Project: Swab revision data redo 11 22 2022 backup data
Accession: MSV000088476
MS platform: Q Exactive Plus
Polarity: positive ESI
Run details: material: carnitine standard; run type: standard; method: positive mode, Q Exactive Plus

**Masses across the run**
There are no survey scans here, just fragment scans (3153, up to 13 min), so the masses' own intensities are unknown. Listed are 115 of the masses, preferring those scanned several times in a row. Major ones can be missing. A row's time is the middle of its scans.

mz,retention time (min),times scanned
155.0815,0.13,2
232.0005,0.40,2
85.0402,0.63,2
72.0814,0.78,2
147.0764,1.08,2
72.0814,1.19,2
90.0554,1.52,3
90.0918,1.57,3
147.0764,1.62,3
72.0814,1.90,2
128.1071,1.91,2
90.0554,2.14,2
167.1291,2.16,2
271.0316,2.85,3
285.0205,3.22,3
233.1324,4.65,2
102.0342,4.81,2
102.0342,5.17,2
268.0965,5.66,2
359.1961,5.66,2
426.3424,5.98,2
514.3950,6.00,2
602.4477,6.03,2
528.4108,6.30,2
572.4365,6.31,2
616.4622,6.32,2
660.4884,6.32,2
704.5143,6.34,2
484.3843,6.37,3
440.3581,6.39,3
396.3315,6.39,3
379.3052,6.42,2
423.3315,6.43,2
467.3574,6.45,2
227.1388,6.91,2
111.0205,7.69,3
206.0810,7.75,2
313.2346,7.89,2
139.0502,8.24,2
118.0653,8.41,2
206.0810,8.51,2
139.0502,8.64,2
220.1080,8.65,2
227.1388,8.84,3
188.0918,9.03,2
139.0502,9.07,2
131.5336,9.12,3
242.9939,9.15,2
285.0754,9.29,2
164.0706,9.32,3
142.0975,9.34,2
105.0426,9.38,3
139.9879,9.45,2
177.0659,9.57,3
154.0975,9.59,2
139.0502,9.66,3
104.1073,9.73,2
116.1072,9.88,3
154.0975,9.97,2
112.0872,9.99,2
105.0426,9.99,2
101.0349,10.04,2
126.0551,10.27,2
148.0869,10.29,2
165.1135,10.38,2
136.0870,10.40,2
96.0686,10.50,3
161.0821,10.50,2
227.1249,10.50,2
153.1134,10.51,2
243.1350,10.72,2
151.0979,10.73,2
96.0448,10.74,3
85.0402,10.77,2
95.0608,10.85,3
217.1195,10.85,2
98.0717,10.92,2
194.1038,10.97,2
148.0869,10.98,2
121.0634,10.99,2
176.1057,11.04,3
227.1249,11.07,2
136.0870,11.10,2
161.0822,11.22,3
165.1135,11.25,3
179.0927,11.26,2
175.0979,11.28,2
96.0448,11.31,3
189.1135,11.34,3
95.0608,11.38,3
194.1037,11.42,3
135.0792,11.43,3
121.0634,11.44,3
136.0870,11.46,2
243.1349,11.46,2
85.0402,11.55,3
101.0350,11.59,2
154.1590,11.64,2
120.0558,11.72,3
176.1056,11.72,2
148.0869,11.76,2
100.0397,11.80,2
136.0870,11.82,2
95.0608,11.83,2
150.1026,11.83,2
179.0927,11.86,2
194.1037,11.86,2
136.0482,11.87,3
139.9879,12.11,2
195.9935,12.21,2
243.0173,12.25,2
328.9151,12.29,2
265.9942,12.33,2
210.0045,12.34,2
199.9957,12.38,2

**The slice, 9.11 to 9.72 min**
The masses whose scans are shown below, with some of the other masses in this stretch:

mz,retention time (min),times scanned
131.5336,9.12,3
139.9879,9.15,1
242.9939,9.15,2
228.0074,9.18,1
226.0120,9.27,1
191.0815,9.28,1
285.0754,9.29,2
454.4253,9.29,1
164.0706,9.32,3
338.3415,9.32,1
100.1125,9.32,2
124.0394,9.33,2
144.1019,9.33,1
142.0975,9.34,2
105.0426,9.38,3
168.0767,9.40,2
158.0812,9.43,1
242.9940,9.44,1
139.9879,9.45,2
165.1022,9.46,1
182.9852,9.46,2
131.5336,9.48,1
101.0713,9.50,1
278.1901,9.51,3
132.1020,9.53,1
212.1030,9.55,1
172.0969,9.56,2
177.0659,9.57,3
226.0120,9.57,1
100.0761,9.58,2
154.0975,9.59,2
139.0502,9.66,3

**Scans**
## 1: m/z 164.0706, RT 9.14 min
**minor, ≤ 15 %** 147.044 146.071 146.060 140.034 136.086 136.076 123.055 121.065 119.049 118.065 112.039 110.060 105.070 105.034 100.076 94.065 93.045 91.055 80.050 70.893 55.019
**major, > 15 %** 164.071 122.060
Composition C9H10NO2+; not identified further. Confidence 0.98.
Peak assignments: 164.071 C9H10NO2+ (precursor); 147.044 C9H7O2+ loss of NH3; 146.060 C9H8NO+ loss of H2O; 136.076 C8H10NO+ loss of CO; 122.060 C7H8NO+ loss of C2H2O; 121.065 C8H9O+ loss of HNCO; 119.049 C8H7O+ loss of CH3NO; 118.065 C8H8N+ loss of CH2O2; 112.039 C5H6NO2+ loss of C4H4; 94.065 C6H8N+ loss of C3H2O2; 91.055 C7H7+ loss of C2H3NO2; 80.050 C5H6N+ loss of C4H4O2; 55.019 C3H3O+ loss of C6H7NO

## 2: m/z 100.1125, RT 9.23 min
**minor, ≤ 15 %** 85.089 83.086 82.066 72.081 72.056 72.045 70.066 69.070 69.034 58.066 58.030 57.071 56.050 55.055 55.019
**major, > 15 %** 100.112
Best ion formula, uncertain: C6H14N+.

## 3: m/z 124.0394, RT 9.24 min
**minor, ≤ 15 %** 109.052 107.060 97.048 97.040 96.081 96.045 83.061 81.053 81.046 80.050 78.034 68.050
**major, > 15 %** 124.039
[M+H]+ of C6H5NO2, probably nicotinic acid, O=C(O)c1cccnc1. Confidence 0.87. Likely class: Pyridines and derivatives.
Candidates for C6H5NO2 [M+H]+, with the chance of each: nicotinic acid, O=C(O)c1cccnc1: 0.87; not listed: 0.13
Peak assignments: 124.039 C6H6NO2+ (precursor); 96.045 C5H6NO+ loss of CO; 80.050 C5H6N+ loss of CO2; 78.034 C5H4N+ loss of CH2O2; 68.050 C4H6N+ loss of C2O2

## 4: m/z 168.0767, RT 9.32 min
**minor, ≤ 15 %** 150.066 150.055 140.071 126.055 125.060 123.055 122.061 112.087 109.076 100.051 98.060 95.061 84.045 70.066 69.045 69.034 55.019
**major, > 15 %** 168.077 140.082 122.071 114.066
Composition C7H10N3O2+; not identified further. Confidence 0.98.
Peak assignments: 168.077 C7H10N3O2+ (precursor); 140.082 C6H10N3O+ loss of CO; 122.071 C6H8N3+ loss of CH2O2; 114.066 C4H8N3O+ loss of C3H2O; 100.051 C3H6N3O+ loss of C4H4O; 98.060 C5H8NO+ loss of C2H2N2O; 95.061 C5H7N2+ loss of C2H3NO2; 55.019 C3H3O+ loss of C4H7N3O

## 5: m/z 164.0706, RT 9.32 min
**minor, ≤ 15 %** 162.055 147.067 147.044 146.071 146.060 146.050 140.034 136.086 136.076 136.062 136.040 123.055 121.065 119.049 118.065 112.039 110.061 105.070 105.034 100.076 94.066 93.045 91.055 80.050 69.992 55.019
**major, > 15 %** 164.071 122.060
Composition C9H10NO2+; not identified further. Confidence 0.98.
Peak assignments: 164.071 C9H10NO2+ (precursor); 147.044 C9H7O2+ loss of NH3; 146.060 C9H8NO+ loss of H2O; 136.076 C8H10NO+ loss of CO; 136.040 C7H6NO2+ loss of C2H4; 122.060 C7H8NO+ loss of C2H2O; 121.065 C8H9O+ loss of HNCO; 119.049 C8H7O+ loss of CH3NO; 118.065 C8H8N+ loss of CH2O2; 112.039 C5H6NO2+ loss of C4H4; 105.070 C8H9+ loss of CHNO2; 105.034 C7H5O+ loss of C2H5NO; 94.066 C6H8N+ loss of C3H2O2; 91.055 C7H7+ loss of C2H3NO2; 80.050 C5H6N+ loss of C4H4O2; 69.992 C2NO2+ loss of C7H10; 55.019 C3H3O+ loss of C6H7NO

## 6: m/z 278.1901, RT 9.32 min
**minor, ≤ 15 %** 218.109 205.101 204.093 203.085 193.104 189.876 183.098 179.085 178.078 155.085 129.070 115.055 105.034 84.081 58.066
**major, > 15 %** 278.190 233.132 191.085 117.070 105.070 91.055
Neutral formula C20H23N ([M+H]+); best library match Amitriptyline, SMILES c1ccc2c(c1)C(=CCCN(C)C)c1ccccc1CC2.
Peak assignments: 278.190 C20H24N+ (precursor); 233.132 C18H17+ loss of C2H7N; 218.109 C17H14+•; 205.101 C16H13+ (piece *C=C1c2ccccc2CCc2ccccc21); 204.093 C16H12+•; 191.085 C15H11+ loss of C5H13N; 179.085 C14H11+ loss of C6H13N; 178.078 C14H10+•; 155.085 C12H11+ loss of C8H13N; 129.070 C10H9+ loss of C10H15N; 117.070 C9H9+ loss of C11H15N; 115.055 C9H7+ loss of C11H17N; 105.070 C8H9+ loss of C12H15N; 91.055 C7H7+ benzyl/tropylium; 84.081 C5H10N+ loss of C15H14; 58.066 C3H8N+ dimethyliminium

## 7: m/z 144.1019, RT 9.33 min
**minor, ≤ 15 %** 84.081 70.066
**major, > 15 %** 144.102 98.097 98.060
Composition C7H14NO2+; not identified further. Confidence 1.00.
Peak assignments: 144.102 C7H14NO2+ (precursor); 98.097 C6H12N+ loss of CH2O2; 98.060 C5H8NO+ loss of C2H6O; 84.081 C5H10N+ loss of C2H4O2; 70.066 C4H8N+ loss of C3H6O2

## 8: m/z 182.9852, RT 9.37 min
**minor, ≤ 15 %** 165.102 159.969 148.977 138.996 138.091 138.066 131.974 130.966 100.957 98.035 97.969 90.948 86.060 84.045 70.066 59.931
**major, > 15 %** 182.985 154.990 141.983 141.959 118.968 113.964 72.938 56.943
Reads as inorganic or metal-containing ion. Confidence 0.80.

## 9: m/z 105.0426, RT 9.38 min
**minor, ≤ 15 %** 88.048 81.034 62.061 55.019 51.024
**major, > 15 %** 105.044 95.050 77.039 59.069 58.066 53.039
Fragments with one fitting formula: 53.039 C4H5+, 51.024 C4H3+. No confident formula. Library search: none.

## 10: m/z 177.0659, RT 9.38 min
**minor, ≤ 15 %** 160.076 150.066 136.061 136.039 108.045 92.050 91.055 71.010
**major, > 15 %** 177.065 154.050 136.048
Best ion formula, uncertain: C9H9N2O2+. This spectrum alone may not be enough to confirm it. Some main peaks are unassigned, so the spectrum may be mixed.

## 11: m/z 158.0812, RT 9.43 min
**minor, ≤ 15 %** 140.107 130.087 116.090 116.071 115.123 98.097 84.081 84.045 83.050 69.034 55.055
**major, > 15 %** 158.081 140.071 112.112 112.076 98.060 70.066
Composition C7H12NO3+; not identified further. Confidence 1.00.
Peak assignments: 158.081 C7H12NO3+ (precursor); 140.071 C7H10NO2+ loss of H2O; 116.071 C5H10NO2+ loss of C2H2O; 112.076 C6H10NO+ loss of CH2O2; 98.060 C5H8NO+ loss of C2H4O2; 84.081 C5H10N+ loss of C2H2O3; 84.045 C4H6NO+ loss of C3H6O2; 83.050 C5H7O+ loss of C2H5NO2; 70.066 C4H8N+ loss of C3H4O3; 69.034 C4H5O+ loss of C3H7NO2

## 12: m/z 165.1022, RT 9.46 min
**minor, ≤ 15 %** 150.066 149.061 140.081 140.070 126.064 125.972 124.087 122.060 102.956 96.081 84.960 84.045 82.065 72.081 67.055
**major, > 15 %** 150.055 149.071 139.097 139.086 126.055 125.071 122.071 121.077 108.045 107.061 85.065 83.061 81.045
Best ion formula, uncertain: C9H13N2O+. Confidence 0.84.
Peak assignments: 149.071 C8H9N2O+ loss of CH4; 139.086 C7H11N2O+ loss of C2H2; 125.071 C6H9N2O+ loss of C3H4; 122.060 C7H8NO+ loss of C2H5N; 121.077 C7H9N2+ loss of C2H4O; 108.045 C6H6NO+ loss of C3H7N; 107.061 C6H7N2+ loss of C3H6O; 96.081 C6H10N+ loss of C3H3NO; 85.065 C5H9O+ loss of C4H4N2; 84.045 C4H6NO+ loss of C5H7N; 83.061 C4H7N2+ loss of C5H6O; 82.065 C5H8N+ loss of C4H5NO; 81.045 C4H5N2+ loss of C5H8O; 72.081 C4H10N+ loss of C5H3NO; 67.055 C5H7+ loss of C4H6N2O

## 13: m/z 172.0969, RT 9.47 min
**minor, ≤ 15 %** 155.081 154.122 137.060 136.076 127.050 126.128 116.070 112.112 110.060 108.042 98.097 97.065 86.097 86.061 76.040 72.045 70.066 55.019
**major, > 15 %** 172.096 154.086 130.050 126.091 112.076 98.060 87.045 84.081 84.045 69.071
Likely formula C8H13NO3 ([M+H]+, ion C8H14NO3+). Confidence 0.87.
Peak assignments: 172.096 C8H14NO3+ (precursor); 154.086 C8H12NO2+ loss of H2O; 137.060 C8H9O2+ loss of H2O + NH3; 136.076 C8H10NO+ loss of 2 H2O; 130.050 C5H8NO3+ loss of C3H6; 126.091 C7H12NO+ loss of CH2O2; 116.070 C5H10NO2+ loss of C3H4O; 112.076 C6H10NO+ loss of C2H4O2; 110.060 C6H8NO+ loss of C2H6O2; 98.097 C6H12N+ loss of C2H2O3; 98.060 C5H8NO+ loss of C3H6O2; 97.065 C6H9O+ loss of C2H5NO2; 87.045 C4H7O2+ loss of C4H7NO; 86.097 C5H12N+ loss of C3H2O3; 86.061 C4H8NO+ loss of C4H6O2; 84.081 C5H10N+ loss of C3H4O3; 84.045 C4H6NO+ loss of C4H8O2; 76.040 C2H6NO2+ loss of C6H8O; 72.045 C3H6NO+ loss of C5H8O2; 70.066 C4H8N+ loss of C4H6O3; 69.071 C5H9+ loss of C3H5NO3; 55.019 C3H3O+ loss of C5H11NO2

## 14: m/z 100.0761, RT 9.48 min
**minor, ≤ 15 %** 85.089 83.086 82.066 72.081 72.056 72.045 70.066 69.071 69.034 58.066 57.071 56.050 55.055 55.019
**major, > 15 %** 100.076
Composition C5H10NO+; not identified further. Confidence 1.00.
Peak assignments: 100.076 C5H10NO+ (precursor); 82.066 C5H8N+ loss of H2O; 72.081 C4H10N+ loss of CO; 72.045 C3H6NO+ loss of C2H4; 70.066 C4H8N+ loss of CH2O; 69.034 C4H5O+ loss of CH5N; 58.066 C3H8N+ loss of C2H2O; 57.071 C4H9+ loss of HNCO; 56.050 C3H6N+ loss of C2H4O; 55.055 C4H7+ loss of CH3NO; 55.019 C3H3O+ loss of C2H7N

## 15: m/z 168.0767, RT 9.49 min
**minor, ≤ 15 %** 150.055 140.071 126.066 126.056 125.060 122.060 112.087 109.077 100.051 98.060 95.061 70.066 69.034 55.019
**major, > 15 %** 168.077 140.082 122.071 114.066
Composition C7H10N3O2+; not identified further. Confidence 0.98.
Peak assignments: 168.077 C7H10N3O2+ (precursor); 140.082 C6H10N3O+ loss of CO; 126.056 C6H8NO2+ loss of CH2N2; 122.071 C6H8N3+ loss of CH2O2; 114.066 C4H8N3O+ loss of C3H2O; 98.060 C5H8NO+ loss of C2H2N2O; 95.061 C5H7N2+ loss of C2H3NO2; 55.019 C3H3O+ loss of C4H7N3O

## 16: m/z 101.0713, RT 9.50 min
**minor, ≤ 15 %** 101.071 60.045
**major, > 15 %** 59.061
Likely formula C4H8N2O ([M+H]+, ion C4H9N2O+). Confidence 0.82.
Candidates for C4H8N2O [M+H]+, with the chance of each: N-(1-aminoethylidene)acetamide, CC(=O)N=C(C)N: 0.10; N-(methyliminomethyl)acetamide, CN=CNC(C)=O: 0.05; not listed: 0.85
Peak assignments: 101.071 C4H9N2O+ (precursor); 60.045 C2H6NO+ loss of C2H3N; 59.061 C2H7N2+ loss of C2H2O

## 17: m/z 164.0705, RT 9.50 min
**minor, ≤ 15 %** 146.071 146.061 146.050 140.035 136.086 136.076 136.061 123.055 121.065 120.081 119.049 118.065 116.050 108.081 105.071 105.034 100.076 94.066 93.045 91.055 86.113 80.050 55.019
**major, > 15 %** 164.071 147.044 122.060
Composition C9H10NO2+; not identified further. Confidence 0.98.
Peak assignments: 164.071 C9H10NO2+ (precursor); 147.044 C9H7O2+ loss of NH3; 146.061 C9H8NO+ loss of H2O; 136.076 C8H10NO+ loss of CO; 122.060 C7H8NO+ loss of C2H2O; 121.065 C8H9O+ loss of HNCO; 120.081 C8H10N+ loss of CO2; 119.049 C8H7O+ loss of CH3NO; 118.065 C8H8N+ loss of CH2O2; 116.050 C8H6N+ loss of CH4O2; 108.081 C7H10N+ loss of C2O2; 105.071 C8H9+ loss of CHNO2; 105.034 C7H5O+ loss of C2H5NO; 94.066 C6H8N+ loss of C3H2O2; 91.055 C7H7+ loss of C2H3NO2; 80.050 C5H6N+ loss of C4H4O2; 55.019 C3H3O+ loss of C6H7NO

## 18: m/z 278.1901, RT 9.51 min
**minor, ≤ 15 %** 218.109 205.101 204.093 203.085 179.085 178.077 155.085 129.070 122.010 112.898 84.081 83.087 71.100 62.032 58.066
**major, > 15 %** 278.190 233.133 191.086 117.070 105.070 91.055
[M+H]+ of Amitriptyline (C20H23N); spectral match. CN(C)CCC=C1c2ccccc2CCc2ccccc21.
Peak assignments: 278.190 C20H24N+ (precursor); 233.133 C18H17+ loss of C2H7N; 218.109 C17H14+•; 205.101 C16H13+ (piece *C=C1c2ccccc2CCc2ccccc21); 204.093 C16H12+•; 191.086 C15H11+ loss of C5H13N; 179.085 C14H11+ loss of C6H13N; 178.077 C14H10+•; 155.085 C12H11+ loss of C8H13N; 129.070 C10H9+ loss of C10H15N; 117.070 C9H9+ loss of C11H15N; 105.070 C8H9+ loss of C12H15N; 91.055 C7H7+ benzyl/tropylium; 84.081 C5H10N+ loss of C15H14; 58.066 C3H8N+ dimethyliminium

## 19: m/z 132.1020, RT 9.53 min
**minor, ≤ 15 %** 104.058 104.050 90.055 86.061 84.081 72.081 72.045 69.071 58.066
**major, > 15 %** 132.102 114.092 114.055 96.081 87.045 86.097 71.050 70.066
Likely formula C6H13NO2 ([M+H]+, ion C6H14NO2+). Confidence 0.99.
Peak assignments: 132.102 C6H14NO2+ (precursor); 114.092 C6H12NO+ loss of H2O; 96.081 C6H10N+ loss of 2 H2O; 90.055 C3H8NO2+ loss of C3H6; 87.045 C4H7O2+ loss of C2H7N; 86.097 C5H12N+ loss of CH2O2; 86.061 C4H8NO+ loss of C2H6O; 84.081 C5H10N+ loss of CH4O2; 72.081 C4H10N+ loss of C2H4O2; 72.045 C3H6NO+ loss of C3H8O; 71.050 C4H7O+ loss of C2H7NO; 70.066 C4H8N+ loss of C2H6O2; 69.071 C5H9+ loss of CH5NO2; 58.066 C3H8N+ loss of C3H6O2

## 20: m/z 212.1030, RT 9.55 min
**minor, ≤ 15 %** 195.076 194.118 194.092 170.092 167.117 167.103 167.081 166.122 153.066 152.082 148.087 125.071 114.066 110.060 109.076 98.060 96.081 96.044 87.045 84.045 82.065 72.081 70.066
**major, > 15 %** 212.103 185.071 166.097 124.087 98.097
Likely formula C9H13N3O3 ([M+H]+, ion C9H14N3O3+). Confidence 0.95.
Peak assignments: 212.103 C9H14N3O3+ (precursor); 195.076 C9H11N2O3+ loss of NH3; 194.092 C9H12N3O2+ loss of H2O; 170.092 C7H12N3O2+ loss of C2H2O; 167.081 C8H11N2O2+ loss of CH3NO; 166.097 C8H12N3O+ loss of CH2O2; 153.066 C7H9N2O2+ loss of C2H5NO; 152.082 C7H10N3O+ loss of C2H4O2; 148.087 C8H10N3+ loss of CH2O2 + H2O; 125.071 C6H9N2O+ loss of C3H5NO2; 124.087 C6H10N3+ loss of C3H4O3; 114.066 C4H8N3O+ loss of C5H6O2; 110.060 C6H8NO+ loss of C3H6N2O2; 109.076 C6H9N2+ loss of C3H5NO3; 98.097 C6H12N+ loss of C3H2N2O3; 98.060 C5H8NO+ loss of C4H6N2O2; 96.081 C6H10N+ loss of C3H4N2O3; 96.044 C5H6NO+ loss of C4H8N2O2; 87.045 C4H7O2+ loss of C5H7N3O; 84.045 C4H6NO+ loss of C5H8N2O2; 82.065 C5H8N+ loss of C4H6N2O3; 72.081 C4H10N+ loss of C5H4N2O3; 70.066 C4H8N+ loss of C5H6N2O3

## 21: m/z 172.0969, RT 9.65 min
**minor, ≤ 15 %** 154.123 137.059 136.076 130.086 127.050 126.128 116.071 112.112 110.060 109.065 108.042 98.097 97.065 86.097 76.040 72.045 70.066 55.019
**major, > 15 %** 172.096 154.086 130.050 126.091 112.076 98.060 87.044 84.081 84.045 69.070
Likely formula C8H13NO3 ([M+H]+, ion C8H14NO3+). Confidence 0.87.
Peak assignments: 172.096 C8H14NO3+ (precursor); 154.086 C8H12NO2+ loss of H2O; 137.059 C8H9O2+ loss of H2O + NH3; 136.076 C8H10NO+ loss of 2 H2O; 130.086 C6H12NO2+ loss of C2H2O; 130.050 C5H8NO3+ loss of C3H6; 126.091 C7H12NO+ loss of CH2O2; 116.071 C5H10NO2+ loss of C3H4O; 112.076 C6H10NO+ loss of C2H4O2; 110.060 C6H8NO+ loss of C2H6O2; 109.065 C7H9O+ loss of CH5NO2; 98.097 C6H12N+ loss of C2H2O3; 98.060 C5H8NO+ loss of C3H6O2; 97.065 C6H9O+ loss of C2H5NO2; 87.044 C4H7O2+ loss of C4H7NO; 86.097 C5H12N+ loss of C3H2O3; 84.081 C5H10N+ loss of C3H4O3; 84.045 C4H6NO+ loss of C4H8O2; 76.040 C2H6NO2+ loss of C6H8O; 72.045 C3H6NO+ loss of C5H8O2; 70.066 C4H8N+ loss of C4H6O3; 69.070 C5H9+ loss of C3H5NO3; 55.019 C3H3O+ loss of C5H11NO2

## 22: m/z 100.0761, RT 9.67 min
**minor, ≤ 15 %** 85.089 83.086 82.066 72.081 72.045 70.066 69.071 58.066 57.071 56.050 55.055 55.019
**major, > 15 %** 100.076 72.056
Composition C5H10NO+; not identified further. Confidence 1.00.
Peak assignments: 100.076 C5H10NO+ (precursor); 82.066 C5H8N+ loss of H2O; 72.081 C4H10N+ loss of CO; 72.045 C3H6NO+ loss of C2H4; 70.066 C4H8N+ loss of CH2O; 58.066 C3H8N+ loss of C2H2O; 57.071 C4H9+ loss of HNCO; 56.050 C3H6N+ loss of C2H4O; 55.055 C4H7+ loss of CH3NO; 55.019 C3H3O+ loss of C2H7N

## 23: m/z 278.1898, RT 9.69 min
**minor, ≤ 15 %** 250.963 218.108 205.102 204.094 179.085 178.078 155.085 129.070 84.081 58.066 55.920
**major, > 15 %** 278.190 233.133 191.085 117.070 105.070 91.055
[M+H]+ of Amitriptyline (C20H23N); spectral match. CN(C)CCC=C1c2ccccc2CCc2ccccc21.
Peak assignments: 278.190 C20H24N+ (precursor); 233.133 C18H17+ loss of C2H7N; 218.108 C17H14+•; 205.102 C16H13+ (piece *C=C1c2ccccc2CCc2ccccc21); 204.094 C16H12+•; 179.085 C14H11+ loss of C6H13N; 155.085 C12H11+ loss of C8H13N; 129.070 C10H9+ loss of C10H15N; 117.070 C9H9+ loss of C11H15N; 105.070 C8H9+ loss of C12H15N; 91.055 C7H7+ benzyl/tropylium; 84.081 C5H10N+ loss of C15H14; 58.066 C3H8N+ dimethyliminium

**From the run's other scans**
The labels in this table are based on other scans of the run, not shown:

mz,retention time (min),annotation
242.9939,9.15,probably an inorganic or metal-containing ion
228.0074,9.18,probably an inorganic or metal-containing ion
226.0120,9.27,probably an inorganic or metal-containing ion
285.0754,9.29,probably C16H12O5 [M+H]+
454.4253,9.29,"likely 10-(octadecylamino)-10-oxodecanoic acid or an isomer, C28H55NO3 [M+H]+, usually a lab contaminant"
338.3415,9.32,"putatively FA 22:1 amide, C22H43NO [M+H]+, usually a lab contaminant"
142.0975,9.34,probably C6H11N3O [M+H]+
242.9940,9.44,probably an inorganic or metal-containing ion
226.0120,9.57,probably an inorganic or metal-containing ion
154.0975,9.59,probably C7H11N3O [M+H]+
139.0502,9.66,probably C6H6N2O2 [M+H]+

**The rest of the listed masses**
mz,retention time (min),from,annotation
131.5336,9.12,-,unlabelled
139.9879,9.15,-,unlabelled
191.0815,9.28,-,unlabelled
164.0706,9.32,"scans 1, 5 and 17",C9H10NO2+
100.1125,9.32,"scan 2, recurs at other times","tentatively C6H14N+ (perhaps background, or a peak's tail)"
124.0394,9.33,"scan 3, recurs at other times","likely nicotinic acid, C6H5NO2 [M+H]+ (perhaps background, or a peak's tail)"
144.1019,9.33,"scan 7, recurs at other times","C7H14NO2+ (perhaps background, or a peak's tail)"
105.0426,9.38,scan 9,unlabelled
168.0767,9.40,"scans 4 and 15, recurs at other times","C7H10N3O2+ (perhaps background, or a peak's tail)"
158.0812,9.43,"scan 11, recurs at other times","C7H12NO3+ (perhaps background, or a peak's tail)"
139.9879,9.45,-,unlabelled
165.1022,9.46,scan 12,tentatively C9H13N2O+
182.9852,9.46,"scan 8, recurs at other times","probably an inorganic or metal-containing ion (perhaps background, or a peak's tail)"
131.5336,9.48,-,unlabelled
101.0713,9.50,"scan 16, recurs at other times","probably C4H8N2O [M+H]+ (perhaps background, or a peak's tail)"
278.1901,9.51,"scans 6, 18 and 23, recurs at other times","putatively Amitriptyline, C20H23N [M+H]+ (perhaps background, or a peak's tail)"
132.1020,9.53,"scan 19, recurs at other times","probably C6H13NO2 [M+H]+ (perhaps background, or a peak's tail)"
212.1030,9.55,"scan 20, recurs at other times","probably C9H13N3O3 [M+H]+ (perhaps background, or a peak's tail)"
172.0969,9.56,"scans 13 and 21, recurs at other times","probably C8H13NO3 [M+H]+ (perhaps background, or a peak's tail)"
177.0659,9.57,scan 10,tentatively C9H9N2O2+ (the spectrum may be mixed)
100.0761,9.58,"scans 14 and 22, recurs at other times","C5H10NO+ (perhaps background, or a peak's tail)"